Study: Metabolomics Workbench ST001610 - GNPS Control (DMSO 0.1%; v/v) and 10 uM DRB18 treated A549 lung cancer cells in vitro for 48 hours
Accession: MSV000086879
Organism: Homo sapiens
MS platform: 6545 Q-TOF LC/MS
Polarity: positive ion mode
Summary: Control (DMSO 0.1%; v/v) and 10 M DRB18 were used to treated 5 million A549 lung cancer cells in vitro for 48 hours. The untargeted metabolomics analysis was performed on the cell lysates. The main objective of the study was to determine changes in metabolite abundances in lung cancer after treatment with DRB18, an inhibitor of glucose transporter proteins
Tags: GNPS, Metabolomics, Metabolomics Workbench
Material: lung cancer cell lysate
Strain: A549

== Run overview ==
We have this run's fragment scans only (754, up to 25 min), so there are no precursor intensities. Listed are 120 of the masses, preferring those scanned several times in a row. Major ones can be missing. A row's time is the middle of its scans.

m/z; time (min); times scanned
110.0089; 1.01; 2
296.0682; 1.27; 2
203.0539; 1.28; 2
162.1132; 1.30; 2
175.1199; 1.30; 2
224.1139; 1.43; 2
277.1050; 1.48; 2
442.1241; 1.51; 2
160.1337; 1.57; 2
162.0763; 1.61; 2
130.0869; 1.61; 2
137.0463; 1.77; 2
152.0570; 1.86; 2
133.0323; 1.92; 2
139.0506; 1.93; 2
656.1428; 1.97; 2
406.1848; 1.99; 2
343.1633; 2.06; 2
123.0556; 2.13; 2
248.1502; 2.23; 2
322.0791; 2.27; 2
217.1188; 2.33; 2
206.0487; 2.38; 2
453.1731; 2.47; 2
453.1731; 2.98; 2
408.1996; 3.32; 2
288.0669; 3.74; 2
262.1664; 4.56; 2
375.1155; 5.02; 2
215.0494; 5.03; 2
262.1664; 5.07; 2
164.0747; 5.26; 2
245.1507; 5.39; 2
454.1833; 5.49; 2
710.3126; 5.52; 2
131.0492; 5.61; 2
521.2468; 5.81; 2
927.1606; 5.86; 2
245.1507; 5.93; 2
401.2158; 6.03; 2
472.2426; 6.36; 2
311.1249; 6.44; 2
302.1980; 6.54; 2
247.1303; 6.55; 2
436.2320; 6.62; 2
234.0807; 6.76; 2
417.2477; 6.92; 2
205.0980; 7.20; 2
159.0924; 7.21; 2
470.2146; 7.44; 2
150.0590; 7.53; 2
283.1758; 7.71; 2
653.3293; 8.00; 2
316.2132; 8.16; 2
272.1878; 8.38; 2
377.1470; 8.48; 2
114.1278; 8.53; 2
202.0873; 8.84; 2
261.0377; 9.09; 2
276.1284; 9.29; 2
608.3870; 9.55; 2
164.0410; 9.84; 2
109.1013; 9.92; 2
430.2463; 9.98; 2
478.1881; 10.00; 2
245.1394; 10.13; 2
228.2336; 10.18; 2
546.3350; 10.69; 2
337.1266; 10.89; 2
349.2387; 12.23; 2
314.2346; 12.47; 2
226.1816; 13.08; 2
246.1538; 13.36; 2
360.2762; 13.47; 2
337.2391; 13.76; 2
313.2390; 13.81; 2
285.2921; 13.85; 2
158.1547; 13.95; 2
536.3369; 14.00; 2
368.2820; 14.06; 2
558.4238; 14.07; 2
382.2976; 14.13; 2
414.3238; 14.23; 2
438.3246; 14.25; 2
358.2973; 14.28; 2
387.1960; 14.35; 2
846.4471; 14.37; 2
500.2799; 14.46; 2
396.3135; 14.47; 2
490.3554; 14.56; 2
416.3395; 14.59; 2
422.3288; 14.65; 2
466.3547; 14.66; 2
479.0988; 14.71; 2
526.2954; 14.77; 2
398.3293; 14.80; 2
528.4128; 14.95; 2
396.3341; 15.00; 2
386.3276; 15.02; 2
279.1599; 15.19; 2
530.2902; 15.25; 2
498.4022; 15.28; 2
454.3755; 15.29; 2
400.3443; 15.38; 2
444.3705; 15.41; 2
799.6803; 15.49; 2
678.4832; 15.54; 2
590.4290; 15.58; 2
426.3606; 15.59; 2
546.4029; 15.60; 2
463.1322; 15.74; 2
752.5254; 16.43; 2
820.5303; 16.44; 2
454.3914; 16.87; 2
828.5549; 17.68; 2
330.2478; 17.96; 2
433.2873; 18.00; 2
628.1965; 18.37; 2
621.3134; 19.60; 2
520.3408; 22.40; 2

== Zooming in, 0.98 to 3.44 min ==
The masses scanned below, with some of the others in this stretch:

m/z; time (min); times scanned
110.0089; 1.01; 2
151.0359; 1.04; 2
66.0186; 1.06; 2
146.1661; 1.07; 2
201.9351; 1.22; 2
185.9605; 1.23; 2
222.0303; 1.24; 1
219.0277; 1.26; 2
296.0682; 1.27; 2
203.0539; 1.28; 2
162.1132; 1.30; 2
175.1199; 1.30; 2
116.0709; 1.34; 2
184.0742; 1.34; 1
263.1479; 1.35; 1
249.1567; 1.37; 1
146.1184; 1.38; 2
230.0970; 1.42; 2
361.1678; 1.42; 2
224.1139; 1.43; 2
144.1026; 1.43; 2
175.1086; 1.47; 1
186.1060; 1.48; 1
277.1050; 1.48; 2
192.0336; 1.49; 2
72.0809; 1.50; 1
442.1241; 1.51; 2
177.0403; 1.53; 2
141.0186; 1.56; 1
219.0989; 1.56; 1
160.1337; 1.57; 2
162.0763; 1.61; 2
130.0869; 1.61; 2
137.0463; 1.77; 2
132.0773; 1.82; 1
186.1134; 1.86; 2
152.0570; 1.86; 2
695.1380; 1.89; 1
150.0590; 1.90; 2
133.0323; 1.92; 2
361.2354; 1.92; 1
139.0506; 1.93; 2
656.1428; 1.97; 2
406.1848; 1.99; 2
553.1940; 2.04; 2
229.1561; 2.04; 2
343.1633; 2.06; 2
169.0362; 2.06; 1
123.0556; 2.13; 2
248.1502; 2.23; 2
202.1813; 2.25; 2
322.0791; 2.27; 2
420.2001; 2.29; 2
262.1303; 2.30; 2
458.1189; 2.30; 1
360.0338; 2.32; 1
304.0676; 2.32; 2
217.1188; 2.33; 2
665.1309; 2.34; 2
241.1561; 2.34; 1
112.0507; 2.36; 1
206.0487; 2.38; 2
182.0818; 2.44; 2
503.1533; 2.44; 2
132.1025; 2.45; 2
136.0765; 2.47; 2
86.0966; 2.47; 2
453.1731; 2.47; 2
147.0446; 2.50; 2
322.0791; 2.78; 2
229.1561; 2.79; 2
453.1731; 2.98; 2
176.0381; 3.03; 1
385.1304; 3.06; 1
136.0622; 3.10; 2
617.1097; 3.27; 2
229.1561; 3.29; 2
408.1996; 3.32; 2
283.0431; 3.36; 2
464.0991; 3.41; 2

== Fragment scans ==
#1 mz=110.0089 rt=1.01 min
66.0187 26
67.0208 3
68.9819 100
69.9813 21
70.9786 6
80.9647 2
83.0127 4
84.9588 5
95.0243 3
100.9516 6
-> Reads as inorganic or metal-containing ion.

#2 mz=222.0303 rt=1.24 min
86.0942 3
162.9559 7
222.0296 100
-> Likely formula C5H14NO4P ([M+K]+, ion C5H14KNO4P+).
Possible structures for C5H14NO4P [M+K]+ (probability): Phosphocholine, C[N+](C)(C)CCOP(=O)([O-])O (32%); not listed (68%)
Fragment ions: 222.0296 = C5H14KNO4P+ precursor; 162.9559 = C2H5KO4P+ (loss of C3H9N)

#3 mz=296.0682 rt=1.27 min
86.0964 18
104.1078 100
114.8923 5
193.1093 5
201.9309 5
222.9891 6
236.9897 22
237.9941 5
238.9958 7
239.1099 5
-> [M+K]+ of C8H20NO6P, probably Glycero-3-phosphocholine, C[N+](C)(C)CCOP(=O)([O-])OCC(O)CO. Class: Glycerophospholipids. This scan alone may not settle the call.
Possible structures for C8H20NO6P [M+K]+ (probability): Glycero-3-phosphocholine, C[N+](C)(C)CCOP(=O)([O-])OCC(O)CO (80%); not listed (20%)
Fragment ions: 104.1078 = C5H14NO+ choline; 86.0964 = C5H12N+

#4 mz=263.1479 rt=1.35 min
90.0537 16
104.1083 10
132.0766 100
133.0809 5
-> [2M+H]+ of C4H9N3O2, probably Creatine, CN(CC(=O)O)C(=N)N. Class: Carboxylic acids and derivatives. Another ion of the same compound would help confirm this.
Fragment ions: 132.0766 = C4H10N3O2+ (loss of C4H9N3O2); 104.1083 = C5H14NO+ (loss of C3H5N5O3)

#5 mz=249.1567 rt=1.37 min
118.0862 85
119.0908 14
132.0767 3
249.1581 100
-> Tentative composition C9H21N4O4+.
Fragment ions: 249.1581 = C9H21N4O4+ precursor; 118.0862 = C5H12NO2+ (loss of C4H9N3O2)

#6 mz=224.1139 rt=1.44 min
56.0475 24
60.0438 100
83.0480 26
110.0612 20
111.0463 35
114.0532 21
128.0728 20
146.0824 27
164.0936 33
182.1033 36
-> Composition C8H18NO6+; not identified further. This scan alone may not settle the call.

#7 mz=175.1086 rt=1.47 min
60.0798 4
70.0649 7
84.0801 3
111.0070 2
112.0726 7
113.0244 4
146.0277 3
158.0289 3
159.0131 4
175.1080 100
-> Likely formula C7H14N2O3 ([M+H]+, ion C7H15N2O3+).

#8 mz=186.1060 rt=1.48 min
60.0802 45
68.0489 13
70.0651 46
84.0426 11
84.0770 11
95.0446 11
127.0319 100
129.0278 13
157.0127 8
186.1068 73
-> Composition C8H16N3S+; not identified further. This scan alone may not settle the call.
Possible structures for C8H16N3S [M]+ (probability): C[N+](C)(C)CCc1c[nH]c(=S)[nH]1 (23%); not listed (77%)
Fragment ions: 186.1068 = C8H16N3S+ precursor; 127.0319 = C5H7N2S+ (loss of C3H9N); 70.0651 = C4H8N+ (loss of C4H8N2S); 68.0489 = C4H6N+ (loss of C4H10N2S); 60.0802 = C3H10N+ (loss of C5H6N2S)

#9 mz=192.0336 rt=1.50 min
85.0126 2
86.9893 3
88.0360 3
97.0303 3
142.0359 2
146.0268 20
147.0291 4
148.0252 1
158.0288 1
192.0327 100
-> Tentatively 2-methyl-1,3-thiazolidine-2,4-dicarboxylic acid, CC1(C(=O)O)NC(C(=O)O)CS1 (C6H9NO4S, [M+H]+). Class: Carboxylic acids and derivatives. This scan alone may not settle the call.
Possible structures for C6H9NO4S [M+H]+ (probability): 2-methyl-1,3-thiazolidine-2,4-dicarboxylic acid, CC1(C(=O)O)NC(C(=O)O)CS1 (55%); 2-(carboxymethyl)-1,3-thiazolidine-4-carboxylic acid, O=C(O)CC1NC(C(=O)O)CS1 (6%); thiomorpholine-3,5-dicarboxylic acid, O=C(O)C1CSCC(C(=O)O)N1 (5%); thiomorpholine-2,5-dicarboxylic acid, O=C(O)C1CSC(C(=O)O)CN1 (5%); 2-methyl-1,3-thiazolidine-2,5-dicarboxylic acid, CC1(C(=O)O)NCC(C(=O)O)S1 (3%); not listed (26%)
Fragment ions: 192.0327 = C6H10NO4S+ precursor; 146.0268 = C5H8NO2S+ (loss of CH2O2); 86.9893 = C3H3OS+ (loss of C3H7NO3)

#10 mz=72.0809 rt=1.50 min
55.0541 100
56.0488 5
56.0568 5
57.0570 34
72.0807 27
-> Likely formula C4H9N ([M+H]+, ion C4H10N+). This scan alone may not settle the call.
Possible structures (probability): Pyrrolidine, C1CCNC1 as [M+H]+ (38%); 1-amino-2-methylpropan-2-ol, CC(C)(O)CN as [M+H-H2O]+ (5%); not listed (57%)
Fragment ions: 72.0807 = C4H10N+ precursor; 56.0488 = C3H6N+ (loss of CH4); 55.0541 = C4H7+ (loss of NH3)

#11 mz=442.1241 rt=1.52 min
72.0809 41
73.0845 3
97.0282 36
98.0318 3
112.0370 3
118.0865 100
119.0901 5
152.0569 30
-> Low-mass fragments fit 118.0865 C5H12NO2+, 72.0809 C4H10N+.

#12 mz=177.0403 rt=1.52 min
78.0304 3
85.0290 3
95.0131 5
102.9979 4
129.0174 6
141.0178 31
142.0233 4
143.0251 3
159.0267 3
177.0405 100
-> [M+H]+ of C6H8O6, probably Ascorbic acid, O=C1OC(C(O)CO)C(O)=C1O. Class: Dihydrofurans. This scan alone may not settle the call.
Possible structures for C6H8O6 [M+H]+ (probability): Ascorbic acid, O=C1OC(C(O)CO)C(O)=C1O (79%); 3,4,5-trihydroxy-2-(hydroxymethyl)-2,3-dihydropyran-6-one, O=C1OC(CO)C(O)C(O)=C1O (3%); not listed (18%)
Fragment ions: 177.0405 = C6H9O6+ precursor; 141.0178 = C6H5O4+ (loss of 2 H2O); 129.0174 = C5H5O4+ (loss of CH4O2); 95.0131 = C5H3O2+; 85.0290 = C4H5O2+ (loss of C2H4O4)

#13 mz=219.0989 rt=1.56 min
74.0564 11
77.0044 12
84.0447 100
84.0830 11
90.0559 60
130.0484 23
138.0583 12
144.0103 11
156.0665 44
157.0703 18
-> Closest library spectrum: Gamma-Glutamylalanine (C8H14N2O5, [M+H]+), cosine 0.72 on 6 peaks; too weak to name it. Candidate ion formulas, none certain: C8H15N2O5+, score 0.88. The first would be C8H14N2O5 as [M+H]+. Assuming C8H15N2O5+: fragments: 156.0665 C7H10NO3+, 90.0559 C3H8NO2+, 84.0447 C4H6NO+. Neutral losses: C5H7NO3 to 90.0559.

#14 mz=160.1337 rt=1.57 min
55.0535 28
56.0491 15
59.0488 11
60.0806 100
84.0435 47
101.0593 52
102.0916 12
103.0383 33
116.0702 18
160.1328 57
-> Tentatively (2-hydroxy-4-oxopentyl)-trimethylazanium, CC(=O)CC(O)C[N+](C)(C)C (C8H18NO2, [M]+). Class: Organonitrogen compounds.
Possible structures (probability): (2-hydroxy-4-oxopentyl)-trimethylazanium, CC(=O)CC(O)C[N+](C)(C)C as [M]+ (54%); 4-aminovaleric acid betaine, CC(CCC(=O)[O-])[N+](C)(C)C as [M+H]+ (4%); not listed (42%)
Fragment ions: 160.1328 = C8H18NO2+ precursor; 116.0702 = C5H10NO2+ (loss of C3H8); 102.0916 = C5H12NO+ (loss of C3H6O); 101.0593 = C5H9O2+ (loss of C3H9N); 84.0435 = C4H6NO+; 60.0806 = C3H10N+ (loss of C5H8O2); 59.0488 = C3H7O+ (loss of C5H11NO); 56.0491 = C3H6N+ (loss of C5H12O2); 55.0535 = C4H7+ (loss of C4H11NO2)

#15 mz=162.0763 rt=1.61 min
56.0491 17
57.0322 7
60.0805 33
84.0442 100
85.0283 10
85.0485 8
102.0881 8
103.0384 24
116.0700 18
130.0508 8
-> Tentatively Glutamic acid gamma methyl ester, COC(=O)CCC(N)C(=O)O (C6H11NO4, [M+H]+). Class: Carboxylic acids and derivatives.
Possible structures for C6H11NO4 [M+H]+ (probability): Glutamic acid gamma methyl ester, COC(=O)CCC(N)C(=O)O (67%); methyl glutamate, COC(=O)C(N)CCC(=O)O (3%); not listed (30%)
Fragment ions: 130.0508 = C5H8NO3+ (loss of CH4O); 116.0700 = C5H10NO2+ (loss of CH2O2); 103.0384 = C4H7O3+ (loss of C2H5NO); 85.0283 = C4H5O2+ (loss of C2H7NO2); 84.0442 = C4H6NO+ (loss of C2H6O3); 60.0805 = C3H10N+ (loss of C3H2O4); 56.0491 = C3H6N+ (loss of C3H6O4)

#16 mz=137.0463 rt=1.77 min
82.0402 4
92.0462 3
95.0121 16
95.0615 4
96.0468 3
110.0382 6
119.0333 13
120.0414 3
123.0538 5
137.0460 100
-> Likely formula C5H4N4O ([M+H]+, ion C5H5N4O+).

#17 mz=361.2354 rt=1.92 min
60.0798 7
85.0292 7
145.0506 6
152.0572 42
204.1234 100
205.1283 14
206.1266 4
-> Low-mass fragments fit 85.0292 C4H5O2+, 60.0798 C3H10N+.

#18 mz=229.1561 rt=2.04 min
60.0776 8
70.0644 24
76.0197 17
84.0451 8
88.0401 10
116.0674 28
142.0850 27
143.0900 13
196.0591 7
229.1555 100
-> Composition C11H21N2O3+; not identified further. May be an in-source fragment.

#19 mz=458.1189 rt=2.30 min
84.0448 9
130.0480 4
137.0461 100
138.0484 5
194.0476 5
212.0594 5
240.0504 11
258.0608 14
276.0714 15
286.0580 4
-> Likely formula C16H19N5O11 ([M+H]+, ion C16H20N5O11+).
Fragment ions: 286.0580 = C11H12NO8+ (loss of C5H8N4O3); 258.0608 = C10H12NO7+; 137.0461 = C5H5N4O+; 84.0448 = C4H6NO+

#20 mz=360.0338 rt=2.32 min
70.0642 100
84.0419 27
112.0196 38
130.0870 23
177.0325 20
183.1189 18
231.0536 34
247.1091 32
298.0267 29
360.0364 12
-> Composition C11H15KNO10+; not identified further. Another ion of the same compound would help confirm this.

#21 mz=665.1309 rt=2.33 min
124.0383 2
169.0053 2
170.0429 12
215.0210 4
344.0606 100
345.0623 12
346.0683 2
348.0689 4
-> Tentative composition C22H30N2NaO20+. Class: Carboxylic acids and derivatives.
Fragment ions: 170.0429 = C5H9NNaO4+

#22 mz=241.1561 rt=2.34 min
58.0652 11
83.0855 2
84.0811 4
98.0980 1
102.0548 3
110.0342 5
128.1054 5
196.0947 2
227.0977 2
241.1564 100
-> Tentative composition C12H21N2O3+. This scan alone may not settle the call.
Fragment ions: 241.1564 = C12H21N2O3+ precursor; 102.0548 = C4H8NO2+ (loss of C8H13NO); 84.0811 = C5H10N+ (loss of C7H11NO3); 83.0855 = C6H11+ (loss of C6H10N2O3); 58.0652 = C3H8N+ (loss of C9H13NO3)

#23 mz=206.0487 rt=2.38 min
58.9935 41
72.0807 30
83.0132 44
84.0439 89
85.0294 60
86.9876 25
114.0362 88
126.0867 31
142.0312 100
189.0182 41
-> Composition C7H12NO4S+; not identified further. This scan alone may not settle the call.

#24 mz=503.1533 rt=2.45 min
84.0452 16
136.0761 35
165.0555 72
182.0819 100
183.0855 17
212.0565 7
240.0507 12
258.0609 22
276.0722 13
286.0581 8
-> Tentative composition C20H27N2O13+.
Possible structures for C20H26N2O13 [M+H]+ (probability): O=C(O)CCC(NC(=O)C(O)C(O)C(O)C(O)C(=O)O)C(=O)NC(Cc1ccc(O)cc1)C(=O)O (in silico) (13%); not listed (87%)
Fragment ions: 286.0581 = C11H12NO8+; 276.0722 = C10H14NO8+; 258.0609 = C10H12NO7+; 240.0507 = C10H10NO6+; 212.0565 = C9H10NO5+; 182.0819 = C9H12NO3+; 165.0555 = C9H9O3+; 136.0761 = C8H10NO+; 84.0452 = C4H6NO+

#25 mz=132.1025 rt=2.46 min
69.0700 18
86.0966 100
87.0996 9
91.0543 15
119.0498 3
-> Tentatively Leucine, CC(C)CC(N)C(=O)O or a related isomer (C6H13NO2, [M+H]+). Class: Carboxylic acids and derivatives.
Fragment ions: 86.0966 = C5H12N+ (loss of CH2O2); 69.0700 = C5H9+ (loss of CH5NO2)

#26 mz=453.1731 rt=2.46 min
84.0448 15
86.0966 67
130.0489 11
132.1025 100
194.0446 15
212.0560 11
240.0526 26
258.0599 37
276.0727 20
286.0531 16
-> Tentative composition C17H29N2O12+. Class: Carboxylic acids and derivatives.
Fragment ions: 276.0727 = C10H14NO8+ (loss of C7H15NO4); 258.0599 = C10H12NO7+ (loss of C7H17NO5); 240.0526 = C13H8N2O3+•; 212.0560 = C9H10NO5+; 194.0446 = C9H8NO4+; 132.1025 = C6H14NO2+; 86.0966 = C5H12N+; 84.0448 = C4H6NO+

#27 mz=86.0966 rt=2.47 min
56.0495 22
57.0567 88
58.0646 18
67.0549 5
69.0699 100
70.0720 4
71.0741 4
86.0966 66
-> Composition C5H12N+; not identified further.
Fragment ions: 86.0966 = C5H12N+ precursor; 69.0699 = C5H9+ (loss of NH3); 58.0646 = C3H8N+ (loss of C2H4); 56.0495 = C3H6N+ (loss of C2H6)

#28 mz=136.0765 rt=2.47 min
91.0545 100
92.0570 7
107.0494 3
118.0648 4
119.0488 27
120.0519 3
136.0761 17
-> Composition C8H10NO+; not identified further. May be an in-source fragment.
Fragment ions: 136.0761 = C8H10NO+ precursor; 119.0488 = C8H7O+ (loss of NH3); 91.0545 = C7H7+ (loss of CH3NO)

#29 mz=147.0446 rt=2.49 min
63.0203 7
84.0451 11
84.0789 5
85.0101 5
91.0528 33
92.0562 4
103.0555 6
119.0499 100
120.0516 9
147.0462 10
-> Composition C9H7O2+; not identified further. This scan alone may not settle the call.
Fragment ions: 119.0499 = C8H7O+ (loss of CO); 103.0555 = C8H7+ (loss of CO2)

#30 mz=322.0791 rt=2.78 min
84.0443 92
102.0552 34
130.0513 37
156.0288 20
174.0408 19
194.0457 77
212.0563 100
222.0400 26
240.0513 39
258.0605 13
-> Likely formula C11H15NO10 ([M+H]+, ion C11H16NO10+). Class: Carboxylic acids and derivatives.
Fragment ions: 258.0605 = C10H12NO7+ (loss of CH2O2 + H2O); 240.0513 = C10H10NO6+; 222.0400 = C10H8NO5+; 212.0563 = C9H10NO5+ (loss of C2H6O5); 194.0457 = C9H8NO4+; 174.0408 = C6H8NO5+ (loss of C5H8O5); 156.0288 = C6H6NO4+ (loss of C5H10O6); 102.0552 = C4H8NO2+; 84.0443 = C4H6NO+

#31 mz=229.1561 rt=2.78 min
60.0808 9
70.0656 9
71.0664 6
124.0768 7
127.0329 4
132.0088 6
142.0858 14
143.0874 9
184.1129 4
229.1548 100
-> Tentative composition C11H21N2O3+.
Fragment ions: 229.1548 = C11H21N2O3+ precursor; 142.0858 = C7H12NO2+ (loss of C4H9NO); 124.0768 = C7H10NO+ (loss of C4H11NO2); 70.0656 = C4H8N+ (loss of C7H13NO3); 60.0808 = C3H10N+ (loss of C8H11NO3)

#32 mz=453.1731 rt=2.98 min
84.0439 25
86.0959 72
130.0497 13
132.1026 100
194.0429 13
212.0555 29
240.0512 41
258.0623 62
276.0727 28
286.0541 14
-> Tentative composition C17H29N2O12+. Class: Carboxylic acids and derivatives.
Fragment ions: 276.0727 = C10H14NO8+ (loss of C7H15NO4); 258.0623 = C10H12NO7+ (loss of C7H17NO5); 240.0512 = C10H10NO6+; 212.0555 = C9H10NO5+; 132.1026 = C6H14NO2+; 130.0497 = C5H8NO3+; 86.0959 = C5H12N+; 84.0439 = C4H6NO+

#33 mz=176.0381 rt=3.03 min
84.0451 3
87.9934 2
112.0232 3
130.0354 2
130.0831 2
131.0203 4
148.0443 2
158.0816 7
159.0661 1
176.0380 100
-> Composition C6H10NO3S+; not identified further. This scan alone may not settle the call.

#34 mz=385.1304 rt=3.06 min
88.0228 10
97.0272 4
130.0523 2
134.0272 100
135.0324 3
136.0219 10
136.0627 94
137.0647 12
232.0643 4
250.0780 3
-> S-adenosylhomocysteine, C14H20N6O5S, [M+H]+, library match (level 2). SMILES Nc1ncnc2c1ncn2C1OC(CSCCC(N)C(=O)O)C(O)C1O. (Nucleosides, nucleotides, and analogues / 5-deoxyribonucleosides).
Fragment ions: 136.0627 = C5H6N5+ protonated adenine; 134.0272 = C4H8NO2S+; 88.0228 = C3H6NS+

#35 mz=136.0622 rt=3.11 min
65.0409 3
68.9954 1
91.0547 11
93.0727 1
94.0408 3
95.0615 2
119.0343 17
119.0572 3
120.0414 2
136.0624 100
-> Composition C5H6N5+; not identified further. Class: Imidazopyrimidines. This scan alone may not settle the call.
Fragment ions: 136.0624 = C5H6N5+ precursor; 119.0343 = C5H3N4+ (loss of NH3); 94.0408 = C4H4N3+ (loss of CH2N2)

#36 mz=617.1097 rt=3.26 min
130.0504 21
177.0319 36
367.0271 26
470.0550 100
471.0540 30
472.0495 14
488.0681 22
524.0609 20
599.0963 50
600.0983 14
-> Formula only (level 4): C19H22F2N4O17, [M+H]+.
Fragment ions: 599.0963 = C19H21F2N4O16+ (loss of H2O); 130.0504 = C5H8NO3+

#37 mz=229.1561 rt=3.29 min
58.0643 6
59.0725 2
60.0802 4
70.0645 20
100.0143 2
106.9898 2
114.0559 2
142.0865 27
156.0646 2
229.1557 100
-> Tentatively Tmap, CC(C(=O)N1CCCC1C(=O)[O-])[N+](C)(C)C (C11H21N2O3, [M]+). Class: Carboxylic acids and derivatives.
Possible structures for C11H20N2O3 [M]+ (probability): Tmap, CC(C(=O)N1CCCC1C(=O)[O-])[N+](C)(C)C (68%); not listed (32%)
Fragment ions: 229.1557 = C11H21N2O3+ precursor; 142.0865 = C7H12NO2+ (loss of C4H9NO); 114.0559 = C5H8NO2+ (loss of C6H13NO); 70.0645 = C4H8N+ (loss of C7H13NO3); 60.0802 = C3H10N+ (loss of C8H11NO3); 58.0643 = C3H8N+ (loss of C8H13NO3)

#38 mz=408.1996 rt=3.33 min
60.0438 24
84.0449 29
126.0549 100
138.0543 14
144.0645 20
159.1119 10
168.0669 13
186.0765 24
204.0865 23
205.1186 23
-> Likely formula C16H29N3O9 ([M+H]+, ion C16H30N3O9+). Class: Organooxygen compounds.
Possible structures for C16H29N3O9 [M+H]+ (probability): CC(=O)NC1C(OCC(N)C(=O)NC(C(=O)O)C(C)C)OC(CO)C(O)C1O (in silico) (20%); not listed (80%)
Fragment ions: 205.1186 = C8H17N2O4+; 204.0865 = C8H14NO5+; 186.0765 = C8H12NO4+; 168.0669 = C8H10NO3+; 159.1119 = C7H15N2O2+; 138.0543 = C7H8NO2+; 126.0549 = C6H8NO2+; 84.0449 = C4H6NO+; 60.0438 = C2H6NO+

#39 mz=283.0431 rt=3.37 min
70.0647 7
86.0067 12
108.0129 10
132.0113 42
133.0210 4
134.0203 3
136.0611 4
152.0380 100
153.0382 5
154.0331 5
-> Candidate ion formulas, none certain: C8H15N2O5S2+, score 0.20. Low-mass fragments fit 70.0647 C4H8N+.

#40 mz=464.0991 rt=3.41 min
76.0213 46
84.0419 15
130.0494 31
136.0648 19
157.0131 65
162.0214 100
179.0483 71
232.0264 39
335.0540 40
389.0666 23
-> Neutral losses: C2H5NO2 to 389.0666, C5H7NO3 to 335.0540.

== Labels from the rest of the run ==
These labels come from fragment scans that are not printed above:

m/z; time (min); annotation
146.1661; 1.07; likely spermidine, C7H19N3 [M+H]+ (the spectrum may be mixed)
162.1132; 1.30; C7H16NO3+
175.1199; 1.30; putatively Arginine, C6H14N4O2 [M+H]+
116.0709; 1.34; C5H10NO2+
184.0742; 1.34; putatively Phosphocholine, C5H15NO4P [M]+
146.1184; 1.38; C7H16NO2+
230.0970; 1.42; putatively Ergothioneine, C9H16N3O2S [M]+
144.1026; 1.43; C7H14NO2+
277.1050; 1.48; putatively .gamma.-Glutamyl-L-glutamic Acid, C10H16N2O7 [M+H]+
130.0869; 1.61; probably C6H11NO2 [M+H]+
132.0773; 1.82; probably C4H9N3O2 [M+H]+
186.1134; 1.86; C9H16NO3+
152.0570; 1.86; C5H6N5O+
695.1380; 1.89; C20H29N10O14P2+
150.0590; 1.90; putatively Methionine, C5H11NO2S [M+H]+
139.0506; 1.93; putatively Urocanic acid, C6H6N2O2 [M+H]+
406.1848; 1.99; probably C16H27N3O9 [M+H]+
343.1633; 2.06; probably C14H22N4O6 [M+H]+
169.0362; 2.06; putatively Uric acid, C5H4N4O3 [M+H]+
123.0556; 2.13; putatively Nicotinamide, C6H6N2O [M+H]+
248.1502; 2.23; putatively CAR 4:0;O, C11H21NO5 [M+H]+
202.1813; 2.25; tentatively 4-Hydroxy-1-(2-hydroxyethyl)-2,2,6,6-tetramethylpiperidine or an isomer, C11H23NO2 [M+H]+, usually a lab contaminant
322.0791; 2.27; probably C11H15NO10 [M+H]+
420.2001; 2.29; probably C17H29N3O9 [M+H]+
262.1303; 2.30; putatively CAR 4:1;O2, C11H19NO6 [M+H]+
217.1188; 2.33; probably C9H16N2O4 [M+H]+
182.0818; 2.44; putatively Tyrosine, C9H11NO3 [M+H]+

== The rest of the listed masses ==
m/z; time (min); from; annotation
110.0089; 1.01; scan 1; probably an inorganic or metal-containing ion
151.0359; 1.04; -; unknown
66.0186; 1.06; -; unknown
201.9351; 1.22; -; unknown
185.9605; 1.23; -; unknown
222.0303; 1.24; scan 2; probably C5H14NO4P [M+K]+
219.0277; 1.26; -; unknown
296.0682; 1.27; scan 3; likely Glycero-3-phosphocholine, C8H20NO6P [M+K]+
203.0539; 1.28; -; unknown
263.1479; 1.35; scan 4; likely Creatine, C4H9N3O2 [2M+H]+
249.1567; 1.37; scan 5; tentatively C9H21N4O4+
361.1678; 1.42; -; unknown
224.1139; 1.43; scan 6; probably C8H18NO6+
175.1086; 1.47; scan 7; probably C7H14N2O3 [M+H]+
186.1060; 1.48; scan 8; probably C8H16N3S+
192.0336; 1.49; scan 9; tentatively 2-methyl-1,3-thiazolidine-2,4-dicarboxylic acid, C6H9NO4S [M+H]+
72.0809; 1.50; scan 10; probably C4H9N [M+H]+
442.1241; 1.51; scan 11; unknown
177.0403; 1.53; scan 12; likely Ascorbic acid, C6H8O6 [M+H]+
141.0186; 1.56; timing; probably [M+H-2H2O]+ of the molecule that gives 177.0403 (likely Ascorbic acid)
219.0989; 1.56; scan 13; unknown
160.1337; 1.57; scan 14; tentatively (2-hydroxy-4-oxopentyl)-trimethylazanium, C8H18NO2 [M]+
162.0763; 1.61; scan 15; tentatively Glutamic acid gamma methyl ester, C6H11NO4 [M+H]+
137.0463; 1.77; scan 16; probably C5H4N4O [M+H]+
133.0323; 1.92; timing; probably [M+H-NH3]+ of the molecule that gives 150.0590 (putatively Methionine)
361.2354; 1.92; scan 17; unknown
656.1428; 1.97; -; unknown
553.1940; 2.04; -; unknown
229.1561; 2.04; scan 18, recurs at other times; probably C11H21N2O3+ (perhaps background, or a peak's tail)
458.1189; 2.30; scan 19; probably C16H19N5O11 [M+H]+
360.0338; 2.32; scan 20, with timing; probably [M+K]+ of the molecule that gives 322.0791 (C11H15NO10)
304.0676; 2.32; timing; probably [M+H-H2O]+ of the molecule that gives 322.0791 (C11H15NO10)
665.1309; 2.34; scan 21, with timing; probably [2M+Na]+ of the molecule that gives 322.0791 (C11H15NO10)
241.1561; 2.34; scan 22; tentatively C12H21N2O3+
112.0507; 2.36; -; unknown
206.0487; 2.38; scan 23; probably C7H12NO4S+
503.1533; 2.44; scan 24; tentatively C20H27N2O13+
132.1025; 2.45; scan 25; tentatively Leucine or an isomer, C6H13NO2 [M+H]+
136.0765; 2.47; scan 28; C8H10NO+
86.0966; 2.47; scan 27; C5H12N+
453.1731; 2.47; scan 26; tentatively C17H29N2O12+
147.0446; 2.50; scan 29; probably C9H7O2+
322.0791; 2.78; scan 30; probably C11H15NO10 [M+H]+
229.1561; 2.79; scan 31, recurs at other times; tentatively C11H21N2O3+ (perhaps background, or a peak's tail)
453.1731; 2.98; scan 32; tentatively C17H29N2O12+
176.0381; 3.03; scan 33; probably C6H10NO3S+
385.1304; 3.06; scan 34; putatively S-adenosylhomocysteine, C14H20N6O5S [M+H]+
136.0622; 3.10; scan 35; probably C5H6N5+
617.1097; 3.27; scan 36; probably C19H22F2N4O17 [M+H]+
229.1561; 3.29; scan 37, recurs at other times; tentatively Tmap, C11H21N2O3 [M]+ (perhaps background, or a peak's tail)
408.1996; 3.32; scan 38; probably C16H29N3O9 [M+H]+
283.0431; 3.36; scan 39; unknown
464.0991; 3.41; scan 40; unknown

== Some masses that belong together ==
- At 1.53 min, 2 masses probably come from one molecule, likely Ascorbic acid (C6H8O6): 177.0403 [M+H]+ and 141.0186 [M+H-2H2O]+.
- At 1.90 min, 2 masses probably come from one molecule, putatively Methionine (C5H11NO2S): 150.0590 [M+H]+ and 133.0323 [M+H-NH3]+.
- At 2.27 min, 4 masses probably come from one molecule, C11H15NO10: 322.0791 [M+H]+, 360.0338 [M+K]+, 304.0676 [M+H-H2O]+ and 665.1309 [2M+Na]+.